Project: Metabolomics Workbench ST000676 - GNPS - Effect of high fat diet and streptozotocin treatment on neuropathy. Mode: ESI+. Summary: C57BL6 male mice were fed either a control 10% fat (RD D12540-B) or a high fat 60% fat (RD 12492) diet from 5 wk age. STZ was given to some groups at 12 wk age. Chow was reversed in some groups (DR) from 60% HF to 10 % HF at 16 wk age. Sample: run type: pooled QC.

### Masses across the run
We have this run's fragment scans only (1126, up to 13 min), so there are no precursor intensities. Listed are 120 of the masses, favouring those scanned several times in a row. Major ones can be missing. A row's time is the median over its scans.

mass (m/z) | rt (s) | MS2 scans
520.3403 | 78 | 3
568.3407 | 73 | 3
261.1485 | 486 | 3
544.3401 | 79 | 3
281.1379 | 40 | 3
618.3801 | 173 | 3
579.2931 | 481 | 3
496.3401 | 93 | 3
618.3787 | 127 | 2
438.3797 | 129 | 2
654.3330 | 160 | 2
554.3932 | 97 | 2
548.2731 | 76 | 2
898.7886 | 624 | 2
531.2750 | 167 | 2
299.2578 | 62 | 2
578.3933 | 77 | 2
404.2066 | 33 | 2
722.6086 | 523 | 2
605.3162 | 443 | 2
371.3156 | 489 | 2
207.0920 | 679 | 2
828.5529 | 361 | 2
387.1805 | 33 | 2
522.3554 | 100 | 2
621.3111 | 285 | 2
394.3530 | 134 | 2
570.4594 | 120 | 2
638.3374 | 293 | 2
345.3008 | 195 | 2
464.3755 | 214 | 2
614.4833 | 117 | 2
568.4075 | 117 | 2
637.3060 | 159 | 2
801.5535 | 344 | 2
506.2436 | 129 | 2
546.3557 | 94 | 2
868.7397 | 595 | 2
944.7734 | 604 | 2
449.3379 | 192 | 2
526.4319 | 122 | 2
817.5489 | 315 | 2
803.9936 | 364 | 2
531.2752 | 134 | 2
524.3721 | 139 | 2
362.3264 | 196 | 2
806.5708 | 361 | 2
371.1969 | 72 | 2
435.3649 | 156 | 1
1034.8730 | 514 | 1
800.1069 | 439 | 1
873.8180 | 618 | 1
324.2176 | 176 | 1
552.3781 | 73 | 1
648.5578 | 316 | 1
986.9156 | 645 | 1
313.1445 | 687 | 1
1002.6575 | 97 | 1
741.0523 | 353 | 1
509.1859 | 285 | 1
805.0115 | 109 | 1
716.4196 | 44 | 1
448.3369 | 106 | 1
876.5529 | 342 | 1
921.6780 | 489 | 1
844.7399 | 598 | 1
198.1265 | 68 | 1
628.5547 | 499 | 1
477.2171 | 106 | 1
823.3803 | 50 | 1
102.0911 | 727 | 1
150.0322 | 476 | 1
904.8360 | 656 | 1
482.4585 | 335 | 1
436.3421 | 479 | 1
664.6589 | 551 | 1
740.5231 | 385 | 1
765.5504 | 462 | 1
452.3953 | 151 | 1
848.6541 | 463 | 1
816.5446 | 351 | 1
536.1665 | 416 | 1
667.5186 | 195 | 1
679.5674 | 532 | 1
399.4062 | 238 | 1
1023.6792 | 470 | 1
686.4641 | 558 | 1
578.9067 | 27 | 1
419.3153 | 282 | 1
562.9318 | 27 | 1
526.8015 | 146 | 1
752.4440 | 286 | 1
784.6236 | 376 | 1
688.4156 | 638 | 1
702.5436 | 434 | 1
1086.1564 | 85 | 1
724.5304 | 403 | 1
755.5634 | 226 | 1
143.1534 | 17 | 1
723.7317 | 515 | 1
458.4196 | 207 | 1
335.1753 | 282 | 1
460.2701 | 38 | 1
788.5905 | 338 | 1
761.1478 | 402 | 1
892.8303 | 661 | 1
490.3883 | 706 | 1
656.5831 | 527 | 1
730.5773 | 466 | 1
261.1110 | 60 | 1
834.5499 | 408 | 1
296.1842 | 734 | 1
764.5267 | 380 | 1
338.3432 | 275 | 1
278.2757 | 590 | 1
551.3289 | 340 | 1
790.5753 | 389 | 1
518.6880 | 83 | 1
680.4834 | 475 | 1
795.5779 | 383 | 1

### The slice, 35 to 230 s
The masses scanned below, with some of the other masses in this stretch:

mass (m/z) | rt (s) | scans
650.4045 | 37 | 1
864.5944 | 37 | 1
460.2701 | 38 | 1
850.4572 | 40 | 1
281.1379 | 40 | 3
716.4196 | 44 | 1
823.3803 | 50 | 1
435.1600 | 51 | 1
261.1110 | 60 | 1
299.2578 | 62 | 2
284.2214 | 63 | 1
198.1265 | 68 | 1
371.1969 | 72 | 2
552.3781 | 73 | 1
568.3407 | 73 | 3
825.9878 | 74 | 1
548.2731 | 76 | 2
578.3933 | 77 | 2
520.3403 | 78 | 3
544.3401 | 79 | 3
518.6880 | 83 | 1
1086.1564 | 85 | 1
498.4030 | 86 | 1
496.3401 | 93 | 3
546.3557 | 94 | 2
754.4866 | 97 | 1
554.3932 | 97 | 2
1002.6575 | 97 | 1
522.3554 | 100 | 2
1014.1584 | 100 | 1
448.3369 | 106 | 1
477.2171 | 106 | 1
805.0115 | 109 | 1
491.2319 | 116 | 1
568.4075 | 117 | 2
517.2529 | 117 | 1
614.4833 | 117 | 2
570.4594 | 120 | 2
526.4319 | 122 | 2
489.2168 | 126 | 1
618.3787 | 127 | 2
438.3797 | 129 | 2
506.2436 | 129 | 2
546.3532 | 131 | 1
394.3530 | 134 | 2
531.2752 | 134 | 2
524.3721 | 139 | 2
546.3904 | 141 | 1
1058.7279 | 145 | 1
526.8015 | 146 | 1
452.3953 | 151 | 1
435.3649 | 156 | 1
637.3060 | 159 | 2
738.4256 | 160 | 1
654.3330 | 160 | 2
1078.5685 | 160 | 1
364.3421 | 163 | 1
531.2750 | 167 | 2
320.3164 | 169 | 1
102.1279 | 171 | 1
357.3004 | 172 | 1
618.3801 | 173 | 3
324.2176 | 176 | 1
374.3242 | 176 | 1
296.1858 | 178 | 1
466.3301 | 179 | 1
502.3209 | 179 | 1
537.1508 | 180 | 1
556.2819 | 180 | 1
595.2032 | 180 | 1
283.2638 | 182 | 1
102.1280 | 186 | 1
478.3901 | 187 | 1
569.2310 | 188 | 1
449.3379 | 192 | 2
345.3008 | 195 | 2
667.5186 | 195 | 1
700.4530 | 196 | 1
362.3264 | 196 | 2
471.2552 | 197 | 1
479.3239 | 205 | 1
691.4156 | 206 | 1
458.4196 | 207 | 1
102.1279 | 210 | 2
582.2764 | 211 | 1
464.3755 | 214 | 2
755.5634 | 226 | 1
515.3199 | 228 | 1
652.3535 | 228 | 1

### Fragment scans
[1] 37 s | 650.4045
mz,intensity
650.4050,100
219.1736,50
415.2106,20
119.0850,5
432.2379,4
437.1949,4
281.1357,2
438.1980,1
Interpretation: Fragments with one fitting formula: 119.0850 C9H11+. Candidate ion formulas, none certain: C39H56NO7+ 0.17; C37H57NNaO7+ 0.11.

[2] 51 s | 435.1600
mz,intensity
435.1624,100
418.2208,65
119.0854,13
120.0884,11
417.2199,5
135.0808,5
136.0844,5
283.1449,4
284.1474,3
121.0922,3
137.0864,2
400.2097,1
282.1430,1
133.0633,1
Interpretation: Fragments with one fitting formula: 135.0808 C9H11O+, 119.0854 C9H11+.

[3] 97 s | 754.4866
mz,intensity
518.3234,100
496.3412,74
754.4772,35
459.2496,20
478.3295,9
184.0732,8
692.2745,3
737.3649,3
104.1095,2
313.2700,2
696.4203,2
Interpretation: Candidate ion formulas, none certain: C51H64NO4+ 0.09.

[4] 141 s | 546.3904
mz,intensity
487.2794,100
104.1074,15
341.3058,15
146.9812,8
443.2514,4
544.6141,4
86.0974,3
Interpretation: Best ion formula, uncertain: C27H58NNaO6P+.

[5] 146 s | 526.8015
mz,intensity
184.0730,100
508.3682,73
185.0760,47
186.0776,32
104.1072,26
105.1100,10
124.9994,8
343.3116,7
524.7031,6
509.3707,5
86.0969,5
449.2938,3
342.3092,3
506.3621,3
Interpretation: Fragments with one fitting formula: 104.1072 C5H14NO+, 86.0969 C5H12N+. Commonly read as 104.1072 (choline), though other structures fit.

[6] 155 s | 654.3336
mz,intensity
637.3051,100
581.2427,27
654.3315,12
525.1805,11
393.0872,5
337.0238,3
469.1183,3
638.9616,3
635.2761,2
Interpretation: Tentatively CC(C)(C)c1ccc(OP2(=O)OCC3(CO2)COP(=O)(Oc2ccc(C(C)(C)C)cc2C(C)(C)C)OC3)c(C(C)(C)C)c1 (C33H50O8P2, [M+NH4]+). Estimated probability 0.63.
Possible structures for C33H50O8P2 [M+NH4]+ (probability): CC(C)(C)c1ccc(OP2(=O)OCC3(CO2)COP(=O)(Oc2ccc(C(C)(C)C)cc2C(C)(C)C)OC3)c(C(C)(C)C)c1 63%; not listed 37%
Fragment ions: 393.0872 = C15H23O8P2+; 525.1805 = C25H35O8P2+; 581.2427 = C29H43O8P2+ (loss of C4H11N); 637.3051 = C33H51O8P2+ (loss of NH3); 654.3315 = C33H54NO8P2+ precursor

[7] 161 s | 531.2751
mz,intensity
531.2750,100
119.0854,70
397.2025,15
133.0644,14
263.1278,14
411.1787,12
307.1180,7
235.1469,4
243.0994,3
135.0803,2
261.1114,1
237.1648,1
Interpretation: Best ion formula, uncertain: C33H39O6+. This ion alone may not settle the call. Estimated probability 0.88.
Fragment ions: 119.0854 = C9H11+; 133.0644 = C9H9O+; 235.1469 = C18H19+; 263.1278 = C15H19O4+; 307.1180 = C16H19O6+; 397.2025 = C24H29O5+; 411.1787 = C24H27O6+; 531.2750 = C33H39O6+ precursor

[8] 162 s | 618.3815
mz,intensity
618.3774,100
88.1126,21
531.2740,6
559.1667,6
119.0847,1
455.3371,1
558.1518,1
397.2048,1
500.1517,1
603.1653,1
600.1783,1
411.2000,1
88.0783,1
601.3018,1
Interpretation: Fragments with one fitting formula: 119.0847 C9H11+, 88.1126 C5H14N+. Candidate ion formulas, none certain: C38H52NO6+ 0.09.

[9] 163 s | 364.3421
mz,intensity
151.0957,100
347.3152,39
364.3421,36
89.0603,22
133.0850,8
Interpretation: [M+NH4]+ of C20H42O4; probably 2-[2-(2-tetradecoxyethoxy)ethoxy]ethanol, CCCCCCCCCCCCCCOCCOCCOCCO or a near isomer. Estimated probability 0.72. Likely class: Organooxygen compounds.
Fragment ions: 151.0957 = C6H15O4+; 347.3152 = C20H43O4+ (loss of NH3); 364.3421 = C20H46NO4+ precursor

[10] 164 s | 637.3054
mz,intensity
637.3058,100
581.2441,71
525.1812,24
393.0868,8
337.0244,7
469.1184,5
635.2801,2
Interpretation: Appears at about the same time as scan 6, and together they fit one molecule, C33H50O8P2, as [M+NH4]+ there and [M+H]+ here. So this ion is probably C33H51O8P2+.
Fragment ions: 393.0868 = C15H23O8P2+; 469.1184 = C21H27O8P2+; 525.1812 = C25H35O8P2+; 581.2441 = C29H43O8P2+ (loss of C4H8); 637.3058 = C33H51O8P2+ precursor

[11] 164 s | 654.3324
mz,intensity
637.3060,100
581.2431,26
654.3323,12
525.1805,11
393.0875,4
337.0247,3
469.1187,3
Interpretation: Tentatively CC(C)(C)c1ccc(OP2(=O)OCC3(CO2)COP(=O)(Oc2ccc(C(C)(C)C)cc2C(C)(C)C)OC3)c(C(C)(C)C)c1 (C33H50O8P2, [M+NH4]+). Estimated probability 0.63.
Possible structures for C33H50O8P2 [M+NH4]+ (probability): CC(C)(C)c1ccc(OP2(=O)OCC3(CO2)COP(=O)(Oc2ccc(C(C)(C)C)cc2C(C)(C)C)OC3)c(C(C)(C)C)c1 63%; not listed 37%
Fragment ions: 393.0875 = C15H23O8P2+; 525.1805 = C25H35O8P2+; 581.2431 = C29H43O8P2+ (loss of C4H11N); 637.3060 = C33H51O8P2+ (loss of NH3); 654.3323 = C33H54NO8P2+ precursor

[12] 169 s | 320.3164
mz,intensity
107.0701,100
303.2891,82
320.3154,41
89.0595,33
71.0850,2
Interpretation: Tentatively 2-(2-tetradecoxyethoxy)ethanol, CCCCCCCCCCCCCCOCCOCCO or a related isomer (C18H38O3, [M+NH4]+). Estimated probability 0.62.
Fragment ions: 107.0701 = C4H11O3+; 303.2891 = C18H39O3+ (loss of NH3); 320.3154 = C18H42NO3+ precursor

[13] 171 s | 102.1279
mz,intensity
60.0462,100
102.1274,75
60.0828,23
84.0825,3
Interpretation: Best ion formula, uncertain: C6H16N+.

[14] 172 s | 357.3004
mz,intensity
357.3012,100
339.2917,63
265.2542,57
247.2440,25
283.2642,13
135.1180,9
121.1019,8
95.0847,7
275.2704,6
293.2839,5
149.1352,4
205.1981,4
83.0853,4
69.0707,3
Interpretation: Composition C21H41O4+; not identified further. A better scan would help confirm this.

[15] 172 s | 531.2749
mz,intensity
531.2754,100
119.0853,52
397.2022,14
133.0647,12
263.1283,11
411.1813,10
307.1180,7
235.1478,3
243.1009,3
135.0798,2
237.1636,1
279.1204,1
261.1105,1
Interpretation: Best ion formula, uncertain: C33H39O6+. This ion alone may not settle the call. Estimated probability 0.78.
Fragment ions: 119.0853 = C9H11+; 133.0647 = C9H9O+; 235.1478 = C18H19+; 243.1009 = C15H15O3+; 263.1283 = C15H19O4+; 307.1180 = C16H19O6+; 397.2022 = C24H29O5+; 411.1813 = C24H27O6+; 531.2754 = C33H39O6+ precursor

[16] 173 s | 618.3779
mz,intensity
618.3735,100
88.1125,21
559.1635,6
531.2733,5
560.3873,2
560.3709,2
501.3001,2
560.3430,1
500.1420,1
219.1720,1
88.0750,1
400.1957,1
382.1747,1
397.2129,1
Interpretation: Fragments with one fitting formula: 88.1125 C5H14N+. Candidate ion formulas, none certain: C31H57NO9P+ 0.13.

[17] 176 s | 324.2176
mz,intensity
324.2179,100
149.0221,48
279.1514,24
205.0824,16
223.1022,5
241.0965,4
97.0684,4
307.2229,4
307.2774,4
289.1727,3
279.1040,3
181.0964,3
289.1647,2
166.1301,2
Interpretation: Composition C18H30NO4+; not identified further. A better scan would help confirm this. Estimated probability 0.93.
Fragment ions: 149.0221 = C8H5O3+; 324.2179 = C18H30NO4+ precursor

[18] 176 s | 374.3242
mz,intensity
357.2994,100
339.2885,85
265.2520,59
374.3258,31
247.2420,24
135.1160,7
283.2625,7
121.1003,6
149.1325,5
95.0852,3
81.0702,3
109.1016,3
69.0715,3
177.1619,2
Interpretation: [M+NH4]+ of MG 18:1, C21H40O4. Estimated probability 0.91.
Fragment ions: 121.1003 = C9H13+; 135.1160 = C10H15+; 149.1325 = C11H17+; 247.2420 = C18H31+; 265.2520 = C18H33O+; 283.2625 = C18H35O2+ (loss of C3H9NO2); 339.2885 = C21H39O3+ (loss of H2O + NH3); 357.2994 = C21H41O4+ (loss of NH3); 374.3258 = C21H44NO4+ precursor

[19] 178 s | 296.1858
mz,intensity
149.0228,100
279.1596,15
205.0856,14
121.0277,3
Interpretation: Tentatively Dibutyl phthalate, CCCCOC(=O)c1ccccc1C(=O)OCCCC or a related isomer (C16H22O4, [M+NH4]+). Estimated probability 0.53. Likely class: Benzene and substituted derivatives.
Fragment ions: 149.0228 = C8H5O3+; 279.1596 = C16H23O4+ (loss of NH3)

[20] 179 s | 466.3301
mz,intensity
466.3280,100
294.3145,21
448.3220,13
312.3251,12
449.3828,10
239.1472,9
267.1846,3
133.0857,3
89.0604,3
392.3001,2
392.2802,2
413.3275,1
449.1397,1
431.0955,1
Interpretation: Probably LPE O-18:1, C23H48NO6P, as [M+H]+. A better scan would help confirm this. Estimated probability 0.79.
Fragment ions: 294.3145 = C20H40N+; 312.3251 = C20H42NO+; 466.3280 = C23H49NO6P+ precursor

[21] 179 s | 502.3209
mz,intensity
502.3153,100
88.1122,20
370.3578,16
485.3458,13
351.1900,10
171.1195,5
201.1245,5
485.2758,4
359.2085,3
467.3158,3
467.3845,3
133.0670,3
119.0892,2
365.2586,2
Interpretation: Fragments with one fitting formula: 88.1122 C5H14N+.

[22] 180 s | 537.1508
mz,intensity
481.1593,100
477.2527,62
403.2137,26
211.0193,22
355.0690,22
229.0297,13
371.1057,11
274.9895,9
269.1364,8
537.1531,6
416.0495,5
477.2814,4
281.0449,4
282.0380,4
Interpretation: Likely siloxane background ion. A better scan would help confirm this. Estimated probability 0.93.

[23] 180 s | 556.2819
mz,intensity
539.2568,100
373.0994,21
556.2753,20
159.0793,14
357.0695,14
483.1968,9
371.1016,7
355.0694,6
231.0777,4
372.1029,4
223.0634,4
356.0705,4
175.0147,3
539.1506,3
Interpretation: Candidate ion formulas, none certain: C30H42N3O5S+ 0.08.

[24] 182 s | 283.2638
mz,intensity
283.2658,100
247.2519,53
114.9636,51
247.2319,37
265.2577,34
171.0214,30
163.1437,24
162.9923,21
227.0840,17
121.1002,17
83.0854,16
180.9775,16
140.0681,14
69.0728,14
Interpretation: Fragments with one fitting formula: 83.0854 C6H11+.

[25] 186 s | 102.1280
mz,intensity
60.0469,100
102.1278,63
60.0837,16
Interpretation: Best ion formula, uncertain: C6H16N+.

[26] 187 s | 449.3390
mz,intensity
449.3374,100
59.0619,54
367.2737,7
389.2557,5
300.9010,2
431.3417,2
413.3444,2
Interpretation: Best ion formula, uncertain: C26H45N2O4+. This ion alone may not settle the call.

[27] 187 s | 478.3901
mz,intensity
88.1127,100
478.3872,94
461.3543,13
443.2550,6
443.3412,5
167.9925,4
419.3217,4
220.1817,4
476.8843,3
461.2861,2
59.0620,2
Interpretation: Composition C29H52NO4+; not identified further. A better scan would help confirm this. Estimated probability 0.95.
Fragment ions: 88.1127 = C5H14N+; 478.3872 = C29H52NO4+ precursor

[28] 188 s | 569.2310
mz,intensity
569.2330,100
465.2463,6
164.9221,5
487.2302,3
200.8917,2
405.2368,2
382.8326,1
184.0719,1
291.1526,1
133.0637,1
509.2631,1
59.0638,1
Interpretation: Best ion formula, uncertain: C33H38KO6+. This ion alone may not settle the call.

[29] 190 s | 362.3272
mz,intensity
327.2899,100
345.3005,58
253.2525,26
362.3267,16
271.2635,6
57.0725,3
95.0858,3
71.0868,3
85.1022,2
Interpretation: Probably MG 17:0, C20H40O4, as [M+NH4]+. Estimated probability 0.83.
Fragment ions: 253.2525 = C17H33O+; 271.2635 = C17H35O2+ (loss of C3H9NO2); 327.2899 = C20H39O3+ (loss of H2O + NH3); 345.3005 = C20H41O4+ (loss of NH3); 362.3267 = C20H44NO4+ precursor

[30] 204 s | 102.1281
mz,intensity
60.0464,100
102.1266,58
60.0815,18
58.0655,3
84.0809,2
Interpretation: C6H16N+; most likely C6H15N as [M+H]+. No structure assigned.

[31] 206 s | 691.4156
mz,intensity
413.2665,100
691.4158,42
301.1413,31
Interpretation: Composition C40H60NaO8+; not identified further. A better scan would help confirm this. Estimated probability 0.91.

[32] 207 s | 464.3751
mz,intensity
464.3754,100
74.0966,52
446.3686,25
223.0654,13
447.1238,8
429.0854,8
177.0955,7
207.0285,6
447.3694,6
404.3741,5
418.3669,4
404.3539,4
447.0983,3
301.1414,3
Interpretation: Best ion formula, uncertain: C28H50NO4+. A better scan would help confirm this.

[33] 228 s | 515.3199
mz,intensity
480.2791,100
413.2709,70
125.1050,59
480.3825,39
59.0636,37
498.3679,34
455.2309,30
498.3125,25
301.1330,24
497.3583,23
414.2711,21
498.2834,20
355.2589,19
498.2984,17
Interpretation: Mass differences fit H2O + NH3 to 480.2791.

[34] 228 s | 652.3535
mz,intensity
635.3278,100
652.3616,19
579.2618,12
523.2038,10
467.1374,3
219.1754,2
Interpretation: Best ion formula, uncertain: C34H56NO7P2+. Estimated probability 0.57.
Fragment ions: 579.2618 = C30H45O7P2+ (loss of C4H11N); 635.3278 = C34H53O7P2+ (loss of NH3)

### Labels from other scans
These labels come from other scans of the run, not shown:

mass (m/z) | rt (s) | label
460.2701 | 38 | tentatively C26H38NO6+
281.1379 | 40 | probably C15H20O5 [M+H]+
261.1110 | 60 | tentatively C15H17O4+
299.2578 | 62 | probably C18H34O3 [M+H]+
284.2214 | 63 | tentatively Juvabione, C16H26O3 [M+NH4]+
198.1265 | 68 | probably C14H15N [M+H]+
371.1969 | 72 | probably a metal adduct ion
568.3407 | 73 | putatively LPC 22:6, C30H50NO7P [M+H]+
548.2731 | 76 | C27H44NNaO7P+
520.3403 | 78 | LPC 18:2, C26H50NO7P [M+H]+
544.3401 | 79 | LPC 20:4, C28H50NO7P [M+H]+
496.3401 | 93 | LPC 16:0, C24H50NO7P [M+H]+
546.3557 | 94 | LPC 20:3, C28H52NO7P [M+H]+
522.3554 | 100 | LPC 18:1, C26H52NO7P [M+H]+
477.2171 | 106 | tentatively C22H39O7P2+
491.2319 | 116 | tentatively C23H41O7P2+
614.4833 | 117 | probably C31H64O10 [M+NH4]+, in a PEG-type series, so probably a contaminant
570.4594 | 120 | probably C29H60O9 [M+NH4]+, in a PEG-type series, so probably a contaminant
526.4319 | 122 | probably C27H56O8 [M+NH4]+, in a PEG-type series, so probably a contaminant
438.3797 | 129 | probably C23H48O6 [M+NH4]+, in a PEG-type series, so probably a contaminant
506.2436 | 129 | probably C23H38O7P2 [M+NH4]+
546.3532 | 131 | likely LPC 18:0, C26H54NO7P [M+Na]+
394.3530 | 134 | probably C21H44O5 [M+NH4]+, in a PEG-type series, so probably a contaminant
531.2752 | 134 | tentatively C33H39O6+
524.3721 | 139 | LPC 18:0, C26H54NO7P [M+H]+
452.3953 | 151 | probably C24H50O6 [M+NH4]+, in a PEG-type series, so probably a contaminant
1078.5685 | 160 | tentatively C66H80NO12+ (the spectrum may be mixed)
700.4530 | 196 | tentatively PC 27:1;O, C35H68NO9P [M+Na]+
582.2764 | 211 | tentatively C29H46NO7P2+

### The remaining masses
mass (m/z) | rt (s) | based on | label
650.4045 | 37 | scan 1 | unknown
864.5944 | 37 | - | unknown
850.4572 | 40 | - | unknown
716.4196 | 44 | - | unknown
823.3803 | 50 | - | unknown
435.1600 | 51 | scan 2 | unknown
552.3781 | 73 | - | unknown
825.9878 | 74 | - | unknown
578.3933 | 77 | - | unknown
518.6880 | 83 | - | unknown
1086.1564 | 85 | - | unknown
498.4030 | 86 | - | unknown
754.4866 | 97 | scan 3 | unknown
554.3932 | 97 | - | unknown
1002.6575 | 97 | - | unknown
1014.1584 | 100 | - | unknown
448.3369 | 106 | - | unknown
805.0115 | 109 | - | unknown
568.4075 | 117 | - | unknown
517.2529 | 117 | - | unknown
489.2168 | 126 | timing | probably [M+H]+ of the molecule that gives 506.2436 (C23H38O7P2)
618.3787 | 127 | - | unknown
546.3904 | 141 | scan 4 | tentatively C27H58NNaO6P+
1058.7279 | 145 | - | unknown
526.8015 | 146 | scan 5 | unknown
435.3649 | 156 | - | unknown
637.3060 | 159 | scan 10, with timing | probably [M+H]+ of the molecule that gives 654.3330 (C33H50O8P2), usually a lab contaminant
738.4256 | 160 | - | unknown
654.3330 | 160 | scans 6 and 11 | tentatively CC(C)(C)c1ccc(OP2(=O)OCC3(CO2)COP(=O)(Oc2ccc(C(C)(C)C)cc2C(C)(C)C)OC3)c(C(C)(C)C)c1, C33H50O8P2 [M+NH4]+, usually a lab contaminant
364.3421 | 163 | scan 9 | likely 2-[2-(2-tetradecoxyethoxy)ethoxy]ethanol or an isomer, C20H42O4 [M+NH4]+, usually a lab contaminant
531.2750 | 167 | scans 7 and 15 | tentatively C33H39O6+
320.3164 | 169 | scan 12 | tentatively 2-(2-tetradecoxyethoxy)ethanol or an isomer, C18H38O3 [M+NH4]+, usually a lab contaminant
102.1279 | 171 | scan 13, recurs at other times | tentatively C6H16N+ (perhaps background, or a peak's tail)
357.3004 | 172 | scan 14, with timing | probably [M+H]+ of the molecule that gives 374.3242 (MG 18:1)
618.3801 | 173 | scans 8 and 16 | unknown
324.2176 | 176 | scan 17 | probably C18H30NO4+
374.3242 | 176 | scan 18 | MG 18:1, C21H40O4 [M+NH4]+
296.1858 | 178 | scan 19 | tentatively Dibutyl phthalate or an isomer, C16H22O4 [M+NH4]+, usually a lab contaminant
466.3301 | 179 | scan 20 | likely LPE O-18:1, C23H48NO6P [M+H]+
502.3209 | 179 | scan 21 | unknown
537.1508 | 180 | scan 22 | probably a siloxane background ion
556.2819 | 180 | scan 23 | unknown
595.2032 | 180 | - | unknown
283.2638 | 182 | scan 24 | unknown
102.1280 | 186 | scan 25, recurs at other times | tentatively C6H16N+ (perhaps background, or a peak's tail)
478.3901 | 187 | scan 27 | probably C29H52NO4+
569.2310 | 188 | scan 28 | tentatively C33H38KO6+
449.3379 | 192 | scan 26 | tentatively C26H45N2O4+
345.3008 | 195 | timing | probably [M+H]+ of the molecule that gives 362.3264 (likely MG 17:0)
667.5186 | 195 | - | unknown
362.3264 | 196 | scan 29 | likely MG 17:0, C20H40O4 [M+NH4]+
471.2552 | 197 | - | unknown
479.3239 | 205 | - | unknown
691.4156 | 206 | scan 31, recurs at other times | probably C40H60NaO8+ (perhaps background, or a peak's tail)
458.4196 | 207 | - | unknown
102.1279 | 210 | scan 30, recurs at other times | probably C6H15N [M+H]+ (perhaps background, or a peak's tail)
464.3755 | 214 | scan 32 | tentatively C28H50NO4+
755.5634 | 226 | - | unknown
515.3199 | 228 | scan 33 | unknown
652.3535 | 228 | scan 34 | tentatively C34H56NO7P2+

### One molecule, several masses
- At 129 s, 2 masses probably come from one molecule, C23H38O7P2: 506.2436 [M+NH4]+ and 489.2168 [M+H]+.
- At 160 s, 2 masses probably come from one molecule, tentatively CC(C)(C)c1ccc(OP2(=O)OCC3(CO2)COP(=O)(Oc2ccc(C(C)(C)C)cc2C(C)(C)C)OC3)c(C(C)(C)C)c1 (C33H50O8P2), usually a lab contaminant: 654.3330 [M+NH4]+ and 637.3060 [M+H]+.
- At 176 s, 2 masses probably come from one molecule, MG 18:1 (C21H40O4): 374.3242 [M+NH4]+ and 357.3004 [M+H]+.
- At 196 s, 2 masses probably come from one molecule, likely MG 17:0 (C20H40O4): 362.3264 [M+NH4]+ and 345.3008 [M+H]+.